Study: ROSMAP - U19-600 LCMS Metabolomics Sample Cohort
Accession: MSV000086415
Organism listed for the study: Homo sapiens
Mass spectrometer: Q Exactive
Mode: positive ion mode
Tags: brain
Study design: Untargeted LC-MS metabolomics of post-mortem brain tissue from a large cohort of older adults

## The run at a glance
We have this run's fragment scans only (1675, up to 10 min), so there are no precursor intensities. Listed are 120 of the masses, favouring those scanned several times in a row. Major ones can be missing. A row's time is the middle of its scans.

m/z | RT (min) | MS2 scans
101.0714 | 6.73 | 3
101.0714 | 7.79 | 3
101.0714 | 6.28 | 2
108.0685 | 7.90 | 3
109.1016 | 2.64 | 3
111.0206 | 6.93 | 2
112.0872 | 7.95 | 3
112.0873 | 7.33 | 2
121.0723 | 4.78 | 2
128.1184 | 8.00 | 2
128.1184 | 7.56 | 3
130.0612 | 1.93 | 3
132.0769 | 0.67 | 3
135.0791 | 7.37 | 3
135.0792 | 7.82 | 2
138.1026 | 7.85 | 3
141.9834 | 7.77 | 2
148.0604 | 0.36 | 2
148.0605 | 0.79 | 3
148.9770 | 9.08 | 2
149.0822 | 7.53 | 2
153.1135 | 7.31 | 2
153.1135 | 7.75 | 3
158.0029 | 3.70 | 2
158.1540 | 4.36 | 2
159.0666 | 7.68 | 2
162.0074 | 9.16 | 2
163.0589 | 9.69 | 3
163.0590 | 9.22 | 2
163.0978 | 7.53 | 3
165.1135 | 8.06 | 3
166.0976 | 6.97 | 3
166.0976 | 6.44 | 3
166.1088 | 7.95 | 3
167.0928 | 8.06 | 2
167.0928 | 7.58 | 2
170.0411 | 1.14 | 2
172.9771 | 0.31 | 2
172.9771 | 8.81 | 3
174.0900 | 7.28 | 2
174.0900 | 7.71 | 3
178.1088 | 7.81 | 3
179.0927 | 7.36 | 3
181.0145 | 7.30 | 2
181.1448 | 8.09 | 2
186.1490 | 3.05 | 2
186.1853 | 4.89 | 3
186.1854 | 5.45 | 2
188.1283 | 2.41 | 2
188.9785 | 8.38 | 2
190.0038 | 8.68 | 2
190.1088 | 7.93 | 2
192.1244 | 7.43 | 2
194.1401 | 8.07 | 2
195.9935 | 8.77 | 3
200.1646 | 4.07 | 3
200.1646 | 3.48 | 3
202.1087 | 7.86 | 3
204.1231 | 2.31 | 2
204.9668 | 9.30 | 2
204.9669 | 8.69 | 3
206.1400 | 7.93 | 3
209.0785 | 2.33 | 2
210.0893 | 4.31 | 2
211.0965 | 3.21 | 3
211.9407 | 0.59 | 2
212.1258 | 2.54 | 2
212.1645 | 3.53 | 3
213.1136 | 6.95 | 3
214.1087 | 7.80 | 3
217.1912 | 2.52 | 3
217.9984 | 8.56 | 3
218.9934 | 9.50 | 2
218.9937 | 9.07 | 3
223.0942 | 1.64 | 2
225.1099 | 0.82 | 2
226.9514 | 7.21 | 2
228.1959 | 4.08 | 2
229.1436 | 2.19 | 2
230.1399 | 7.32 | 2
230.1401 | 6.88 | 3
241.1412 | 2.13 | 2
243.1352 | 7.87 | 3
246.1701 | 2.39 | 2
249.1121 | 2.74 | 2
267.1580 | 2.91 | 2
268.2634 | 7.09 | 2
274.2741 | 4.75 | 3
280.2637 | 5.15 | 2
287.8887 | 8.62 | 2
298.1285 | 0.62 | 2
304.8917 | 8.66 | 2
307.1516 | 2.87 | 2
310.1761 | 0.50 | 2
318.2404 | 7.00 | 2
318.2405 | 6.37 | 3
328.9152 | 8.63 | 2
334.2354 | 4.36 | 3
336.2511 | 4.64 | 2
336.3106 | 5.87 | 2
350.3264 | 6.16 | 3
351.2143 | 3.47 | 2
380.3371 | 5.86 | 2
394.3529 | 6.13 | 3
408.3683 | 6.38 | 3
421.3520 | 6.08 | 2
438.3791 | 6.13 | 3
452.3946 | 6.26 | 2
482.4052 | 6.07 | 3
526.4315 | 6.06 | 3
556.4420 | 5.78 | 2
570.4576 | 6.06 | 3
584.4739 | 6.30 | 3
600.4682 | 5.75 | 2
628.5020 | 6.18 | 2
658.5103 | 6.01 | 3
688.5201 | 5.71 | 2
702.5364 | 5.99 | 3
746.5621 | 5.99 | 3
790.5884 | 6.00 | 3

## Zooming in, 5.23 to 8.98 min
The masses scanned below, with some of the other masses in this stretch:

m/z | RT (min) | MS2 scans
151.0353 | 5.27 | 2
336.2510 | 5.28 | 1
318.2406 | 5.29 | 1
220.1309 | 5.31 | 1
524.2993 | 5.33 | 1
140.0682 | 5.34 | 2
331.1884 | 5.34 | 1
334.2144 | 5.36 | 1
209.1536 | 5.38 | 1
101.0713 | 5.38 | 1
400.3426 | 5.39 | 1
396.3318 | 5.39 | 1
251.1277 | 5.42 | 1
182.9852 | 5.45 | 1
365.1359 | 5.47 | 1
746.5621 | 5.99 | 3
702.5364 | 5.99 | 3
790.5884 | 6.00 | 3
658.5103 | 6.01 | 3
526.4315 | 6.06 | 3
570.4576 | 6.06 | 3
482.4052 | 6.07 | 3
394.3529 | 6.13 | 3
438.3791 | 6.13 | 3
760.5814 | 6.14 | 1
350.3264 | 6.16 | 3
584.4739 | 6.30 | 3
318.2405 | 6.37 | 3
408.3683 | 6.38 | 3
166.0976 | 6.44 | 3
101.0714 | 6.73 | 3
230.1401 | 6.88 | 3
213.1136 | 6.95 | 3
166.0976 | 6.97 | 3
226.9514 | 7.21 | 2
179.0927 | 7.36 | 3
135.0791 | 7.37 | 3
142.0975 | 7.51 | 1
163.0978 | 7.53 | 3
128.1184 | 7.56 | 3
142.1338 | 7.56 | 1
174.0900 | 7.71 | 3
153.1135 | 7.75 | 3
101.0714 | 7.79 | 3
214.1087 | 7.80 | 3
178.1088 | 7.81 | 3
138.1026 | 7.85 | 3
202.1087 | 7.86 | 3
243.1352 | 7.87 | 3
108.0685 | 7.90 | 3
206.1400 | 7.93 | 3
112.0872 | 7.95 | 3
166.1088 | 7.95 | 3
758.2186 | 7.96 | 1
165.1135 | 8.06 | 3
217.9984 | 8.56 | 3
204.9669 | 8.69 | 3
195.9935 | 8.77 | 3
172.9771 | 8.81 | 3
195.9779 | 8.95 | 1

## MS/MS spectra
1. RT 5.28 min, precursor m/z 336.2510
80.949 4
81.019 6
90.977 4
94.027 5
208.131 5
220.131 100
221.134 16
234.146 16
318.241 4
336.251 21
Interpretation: Ion C18H35NNaO3+, likely [M+Na]+ of C18H35NO3; structure open. A better scan would help confirm this. Estimated probability 0.77.
Peak formulas, by exact mass: 336.251: C18H35NNaO3+ (precursor); 234.146: C12H21NNaO2+ loss of C6H14O; 220.131: C11H19NNaO2+ loss of C7H16O; 208.131: C10H19NNaO2+ loss of C8H16O; 94.027: C3H5NNaO+

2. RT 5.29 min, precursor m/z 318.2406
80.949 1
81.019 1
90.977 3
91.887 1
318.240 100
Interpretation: The ion is C18H33NNaO2+. This ion alone may not settle the call.

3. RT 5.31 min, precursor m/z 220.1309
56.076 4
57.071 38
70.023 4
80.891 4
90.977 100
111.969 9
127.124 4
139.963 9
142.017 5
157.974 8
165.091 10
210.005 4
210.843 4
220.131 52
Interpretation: Likely inorganic or metal-containing ion. A better scan would help confirm this. Estimated probability 0.78.

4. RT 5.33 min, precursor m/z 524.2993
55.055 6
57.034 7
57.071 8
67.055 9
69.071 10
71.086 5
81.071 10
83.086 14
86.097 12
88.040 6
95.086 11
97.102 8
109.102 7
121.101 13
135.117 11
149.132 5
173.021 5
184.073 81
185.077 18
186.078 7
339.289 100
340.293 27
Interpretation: The ion is C24H47NO9P+. Estimated probability 0.91. Class: Glycerophospholipids.
Peak formulas, by exact mass: 184.073: C5H15NO4P+; 173.021: C3H10O6P+; 149.132: C11H17+; 135.117: C10H15+; 121.101: C9H13+; 109.102: C8H13+; 97.102: C7H13+; 95.086: C7H11+; 88.040: C3H6NO2+; 86.097: C5H12N+; 83.086: C6H11+; 81.071: C6H9+; 71.086: C5H11+; 69.071: C5H9+; 67.055: C5H7+; 57.071: C4H9+; 57.034: C3H5O+; 55.055: C4H7+

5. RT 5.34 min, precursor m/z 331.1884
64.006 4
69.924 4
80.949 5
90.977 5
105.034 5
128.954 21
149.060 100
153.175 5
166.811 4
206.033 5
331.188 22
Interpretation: Tentatively 2-(2-heptoxyethoxy)ethyl benzoate, CCCCCCCOCCOCCOC(=O)c1ccccc1 (C18H28O4, [M+Na]+). A better scan would help confirm this. Estimated probability 0.53.
Structure candidates for C18H28O4 [M+Na]+, most likely first: 2-(2-heptoxyethoxy)ethyl benzoate, CCCCCCCOCCOCCOC(=O)c1ccccc1: 53%; something else: 47%
Peak formulas, by exact mass: 331.188: C18H28NaO4+ (precursor); 149.060: C9H9O2+ loss of C9H19NaO2; 105.034: C7H5O+

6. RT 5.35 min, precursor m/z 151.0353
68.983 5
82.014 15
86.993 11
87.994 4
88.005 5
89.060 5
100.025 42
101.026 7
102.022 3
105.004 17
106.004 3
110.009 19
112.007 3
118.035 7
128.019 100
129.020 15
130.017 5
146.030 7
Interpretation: Probably not a sample metabolite as such: magnesium adduct ion, MgC5H7N2O2+. Estimated probability 0.79.

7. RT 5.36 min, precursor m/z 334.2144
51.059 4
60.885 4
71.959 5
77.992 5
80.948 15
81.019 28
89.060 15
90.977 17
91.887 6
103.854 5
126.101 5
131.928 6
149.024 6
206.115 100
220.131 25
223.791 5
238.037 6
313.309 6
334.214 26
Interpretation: Tentative composition C18H33KNO2+. This ion alone may not settle the call. Much of the strong signal is not assigned to this ion.

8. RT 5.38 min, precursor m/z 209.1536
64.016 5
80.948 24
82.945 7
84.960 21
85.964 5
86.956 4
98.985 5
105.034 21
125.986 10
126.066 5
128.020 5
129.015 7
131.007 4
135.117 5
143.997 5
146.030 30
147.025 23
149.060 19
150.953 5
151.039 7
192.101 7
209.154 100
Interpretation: Tentative composition C13H21O2+. A better scan would help confirm this.

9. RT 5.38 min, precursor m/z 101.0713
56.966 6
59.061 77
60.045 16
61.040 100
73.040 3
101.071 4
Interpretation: Tentative composition C4H9N2O+. Estimated probability 0.80.
Peak formulas, by exact mass: 101.071: C4H9N2O+ (precursor); 60.045: C2H6NO+ loss of C2H3N; 59.061: C2H7N2+ loss of C2H2O

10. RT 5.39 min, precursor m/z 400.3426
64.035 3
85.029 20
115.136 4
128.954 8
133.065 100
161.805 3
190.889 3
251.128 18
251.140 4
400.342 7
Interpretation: The ion is C23H46NO4+. Estimated probability 0.98. Class: Fatty Acyls. A better scan would help confirm this.
Peak formulas, by exact mass: 400.342: C23H46NO4+ (precursor); 133.065: C9H9O+; 85.029: C4H5O2+

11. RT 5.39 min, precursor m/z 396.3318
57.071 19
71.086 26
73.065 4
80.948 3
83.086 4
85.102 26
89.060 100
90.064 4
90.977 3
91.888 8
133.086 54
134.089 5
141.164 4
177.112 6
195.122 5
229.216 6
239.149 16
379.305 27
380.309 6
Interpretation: [M+NH4]+ of C20H42O6; a weak lead is 2-[2-[2-[2-(2-decoxyethoxy)ethoxy]ethoxy]ethoxy]ethanol, CCCCCCCCCCOCCOCCOCCOCCOCCO or something close to it. Estimated probability 0.52. Class: Organooxygen compounds.
Peak formulas, by exact mass: 239.149: C10H23O6+ loss of C10H23N; 195.122: C8H19O5+; 177.112: C8H17O4+; 133.086: C6H13O3+; 89.060: C4H9O2+; 85.102: C6H13+; 71.086: C5H11+; 57.071: C4H9+

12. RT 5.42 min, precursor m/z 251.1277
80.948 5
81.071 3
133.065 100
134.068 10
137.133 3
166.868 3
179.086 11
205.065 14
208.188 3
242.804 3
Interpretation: Ion C14H19O4+, likely [M+H]+ of C14H18O4; structure open. Estimated probability 0.89.
Structure candidates for C14H18O4 [M+H]+, most likely first: Cinoxate, CCOCCOC(=O)C=Cc1ccc(OC)cc1: 39%; something else: 61%
Peak formulas, by exact mass: 179.086: C14H11+; 133.065: C9H9O+ loss of C5H10O3

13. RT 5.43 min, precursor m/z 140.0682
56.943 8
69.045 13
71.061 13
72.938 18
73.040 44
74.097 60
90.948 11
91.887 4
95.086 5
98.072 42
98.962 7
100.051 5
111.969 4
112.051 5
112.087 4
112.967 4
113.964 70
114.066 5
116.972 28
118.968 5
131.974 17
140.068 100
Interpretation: Fragments with one fitting formula: 112.051 C4H6N3O+, 100.051 C3H6N3O+, 98.072 C4H8N3+, 73.040 C2H5N2O+, 71.061 C3H7N2+, 69.045 C3H5N2+. No formula scored well. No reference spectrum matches.

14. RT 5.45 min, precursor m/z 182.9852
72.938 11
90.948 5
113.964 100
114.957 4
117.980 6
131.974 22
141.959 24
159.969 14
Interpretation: Likely inorganic or metal-containing ion. Estimated probability 0.80.

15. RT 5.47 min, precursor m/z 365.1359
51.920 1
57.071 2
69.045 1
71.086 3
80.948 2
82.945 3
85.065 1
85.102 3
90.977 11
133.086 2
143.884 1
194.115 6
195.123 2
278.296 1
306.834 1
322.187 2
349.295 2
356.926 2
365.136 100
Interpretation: The ion is C20H22NaO5+. This ion alone may not settle the call.

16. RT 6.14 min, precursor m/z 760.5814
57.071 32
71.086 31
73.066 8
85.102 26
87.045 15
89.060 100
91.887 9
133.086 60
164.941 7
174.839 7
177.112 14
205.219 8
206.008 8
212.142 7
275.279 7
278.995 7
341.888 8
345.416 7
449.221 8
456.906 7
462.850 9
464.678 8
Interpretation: Ion C38H82NO13+, likely [M+NH4]+ of C38H78O13; structure open. Estimated probability 0.94. Class: Organooxygen compounds.
Structure candidates for C38H78O13 [M+NH4]+, most likely first: CCCCCCCCCCCCCCOCCOCCOCCOCCOCCOCCOCCOCCOCCOCCOCCOCCO: 52%; something else: 48%
Peak formulas, by exact mass: 177.112: C8H17O4+; 133.086: C6H13O3+; 89.060: C4H9O2+; 87.045: C4H7O2+; 85.102: C6H13+; 73.066: C4H9O+; 71.086: C5H11+; 57.071: C4H9+

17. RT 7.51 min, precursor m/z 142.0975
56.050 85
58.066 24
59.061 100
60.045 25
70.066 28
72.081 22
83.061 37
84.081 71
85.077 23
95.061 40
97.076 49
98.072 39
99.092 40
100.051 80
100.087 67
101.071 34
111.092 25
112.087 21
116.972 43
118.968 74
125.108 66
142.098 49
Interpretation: The ion is C6H12N3O+. Estimated probability 0.98.
Peak formulas, by exact mass: 142.098: C6H12N3O+ (precursor); 112.087: C5H10N3+ loss of CH2O; 101.071: C4H9N2O+ loss of C2H3N; 100.087: C4H10N3+ loss of C2H2O; 100.051: C3H6N3O+ loss of C3H6; 99.092: C5H11N2+ loss of HNCO; 98.072: C4H8N3+ loss of C2H4O; 97.076: C5H9N2+ loss of CH3NO; 95.061: C5H7N2+ loss of CH5NO; 85.077: C4H9N2+ loss of C2H3NO; 84.081: C5H10N+ loss of CH2N2O; 83.061: C4H7N2+ loss of C2H5NO; 72.081: C4H10N+ loss of C2H2N2O; 70.066: C4H8N+ loss of C2H4N2O; 60.045: C2H6NO+ loss of C4H6N2; 59.061: C2H7N2+ loss of C4H5NO; 58.066: C3H8N+ loss of C3H4N2O; 56.050: C3H6N+ loss of C3H6N2O

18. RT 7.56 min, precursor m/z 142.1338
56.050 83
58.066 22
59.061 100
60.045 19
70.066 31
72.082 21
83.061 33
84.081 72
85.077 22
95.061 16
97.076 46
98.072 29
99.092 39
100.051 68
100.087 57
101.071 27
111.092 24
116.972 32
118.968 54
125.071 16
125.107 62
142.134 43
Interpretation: The ion is C7H16N3+. Estimated probability 0.96.
Peak formulas, by exact mass: 142.134: C7H16N3+ (precursor); 125.107: C7H13N2+ loss of NH3; 111.092: C6H11N2+ loss of CH5N; 100.087: C4H10N3+ loss of C3H6; 99.092: C5H11N2+ loss of C2H5N; 98.072: C4H8N3+ loss of C3H8; 97.076: C5H9N2+ loss of C2H7N; 85.077: C4H9N2+ loss of C3H7N; 84.081: C5H10N+ loss of C2H6N2; 83.061: C4H7N2+ loss of C3H9N; 72.082: C4H10N+ loss of C3H6N2; 70.066: C4H8N+ loss of C3H8N2; 59.061: C2H7N2+ loss of C5H9N; 58.066: C3H8N+ loss of C4H8N2; 56.050: C3H6N+ loss of C4H10N2

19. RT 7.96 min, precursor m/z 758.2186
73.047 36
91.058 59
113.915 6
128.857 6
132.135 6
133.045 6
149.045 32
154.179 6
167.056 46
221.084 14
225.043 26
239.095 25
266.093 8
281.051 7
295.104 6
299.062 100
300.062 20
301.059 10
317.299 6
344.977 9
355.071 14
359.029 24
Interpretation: Likely siloxane background ion. Estimated probability 0.95.

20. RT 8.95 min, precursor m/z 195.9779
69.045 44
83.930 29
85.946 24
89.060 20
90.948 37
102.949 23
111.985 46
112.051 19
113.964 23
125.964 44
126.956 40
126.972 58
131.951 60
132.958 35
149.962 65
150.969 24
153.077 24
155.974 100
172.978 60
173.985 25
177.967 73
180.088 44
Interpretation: Likely inorganic or metal-containing ion. Estimated probability 0.80.

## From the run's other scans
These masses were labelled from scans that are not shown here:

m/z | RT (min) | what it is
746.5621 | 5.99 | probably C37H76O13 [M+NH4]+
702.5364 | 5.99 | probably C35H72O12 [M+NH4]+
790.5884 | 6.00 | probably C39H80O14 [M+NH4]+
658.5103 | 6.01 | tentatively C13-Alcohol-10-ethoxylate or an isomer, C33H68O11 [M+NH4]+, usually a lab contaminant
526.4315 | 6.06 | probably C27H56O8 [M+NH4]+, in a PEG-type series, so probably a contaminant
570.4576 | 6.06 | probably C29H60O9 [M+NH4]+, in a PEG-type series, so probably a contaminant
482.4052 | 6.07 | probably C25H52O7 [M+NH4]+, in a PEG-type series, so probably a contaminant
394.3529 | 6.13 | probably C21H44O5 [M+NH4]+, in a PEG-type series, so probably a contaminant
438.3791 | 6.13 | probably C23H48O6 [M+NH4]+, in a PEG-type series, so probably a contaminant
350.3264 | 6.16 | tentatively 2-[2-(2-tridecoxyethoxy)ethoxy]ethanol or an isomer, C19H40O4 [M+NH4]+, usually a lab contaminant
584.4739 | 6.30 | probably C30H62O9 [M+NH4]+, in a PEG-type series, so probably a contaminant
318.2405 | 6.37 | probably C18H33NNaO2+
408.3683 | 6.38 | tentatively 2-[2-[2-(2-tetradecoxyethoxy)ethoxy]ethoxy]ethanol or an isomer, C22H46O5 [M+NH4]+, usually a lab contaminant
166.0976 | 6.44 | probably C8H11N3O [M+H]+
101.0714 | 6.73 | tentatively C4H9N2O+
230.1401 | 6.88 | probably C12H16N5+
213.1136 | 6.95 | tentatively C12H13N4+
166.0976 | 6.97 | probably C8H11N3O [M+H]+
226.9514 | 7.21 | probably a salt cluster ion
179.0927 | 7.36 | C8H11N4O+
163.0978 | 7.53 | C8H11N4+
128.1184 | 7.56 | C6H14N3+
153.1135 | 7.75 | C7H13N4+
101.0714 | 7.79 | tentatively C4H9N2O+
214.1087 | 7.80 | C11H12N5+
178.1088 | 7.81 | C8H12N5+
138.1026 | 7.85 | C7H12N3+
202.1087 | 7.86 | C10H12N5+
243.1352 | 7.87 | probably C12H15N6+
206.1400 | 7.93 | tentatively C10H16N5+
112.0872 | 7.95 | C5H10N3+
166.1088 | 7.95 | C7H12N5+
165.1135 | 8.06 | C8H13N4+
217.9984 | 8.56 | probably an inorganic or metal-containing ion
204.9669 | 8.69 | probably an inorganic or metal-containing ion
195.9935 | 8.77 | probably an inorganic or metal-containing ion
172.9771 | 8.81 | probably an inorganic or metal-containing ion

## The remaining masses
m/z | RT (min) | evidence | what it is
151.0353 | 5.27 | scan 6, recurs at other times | probably a magnesium adduct ion (perhaps background, or a peak's tail)
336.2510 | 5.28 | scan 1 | probably C18H35NO3 [M+Na]+
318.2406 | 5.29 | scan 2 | probably C18H33NNaO2+
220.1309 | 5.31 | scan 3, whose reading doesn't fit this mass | unknown
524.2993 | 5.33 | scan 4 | C24H47NO9P+
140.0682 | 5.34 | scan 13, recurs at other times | unknown (perhaps background, or a peak's tail)
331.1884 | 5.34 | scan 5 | tentatively 2-(2-heptoxyethoxy)ethyl benzoate, C18H28O4 [M+Na]+, usually a lab contaminant
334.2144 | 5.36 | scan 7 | tentatively C18H33KNO2+ (the spectrum may be mixed)
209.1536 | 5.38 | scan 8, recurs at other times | tentatively C13H21O2+ (perhaps background, or a peak's tail)
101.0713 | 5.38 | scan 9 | tentatively C4H9N2O+
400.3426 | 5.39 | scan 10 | probably C23H46NO4+
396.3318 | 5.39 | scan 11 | tentatively 2-[2-[2-[2-(2-decoxyethoxy)ethoxy]ethoxy]ethoxy]ethanol or an isomer, C20H42O6 [M+NH4]+, usually a lab contaminant
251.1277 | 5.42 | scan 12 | probably C14H18O4 [M+H]+
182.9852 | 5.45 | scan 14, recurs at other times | probably an inorganic or metal-containing ion (perhaps background, or a peak's tail)
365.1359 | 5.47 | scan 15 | probably C20H22NaO5+
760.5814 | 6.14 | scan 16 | probably C38H78O13 [M+NH4]+, in a PEG-type series, so probably a contaminant
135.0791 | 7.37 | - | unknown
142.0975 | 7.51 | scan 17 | C6H12N3O+
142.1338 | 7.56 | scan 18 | C7H16N3+
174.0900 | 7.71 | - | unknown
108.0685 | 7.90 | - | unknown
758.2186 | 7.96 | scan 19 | probably a siloxane background ion
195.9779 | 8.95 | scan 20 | probably an inorganic or metal-containing ion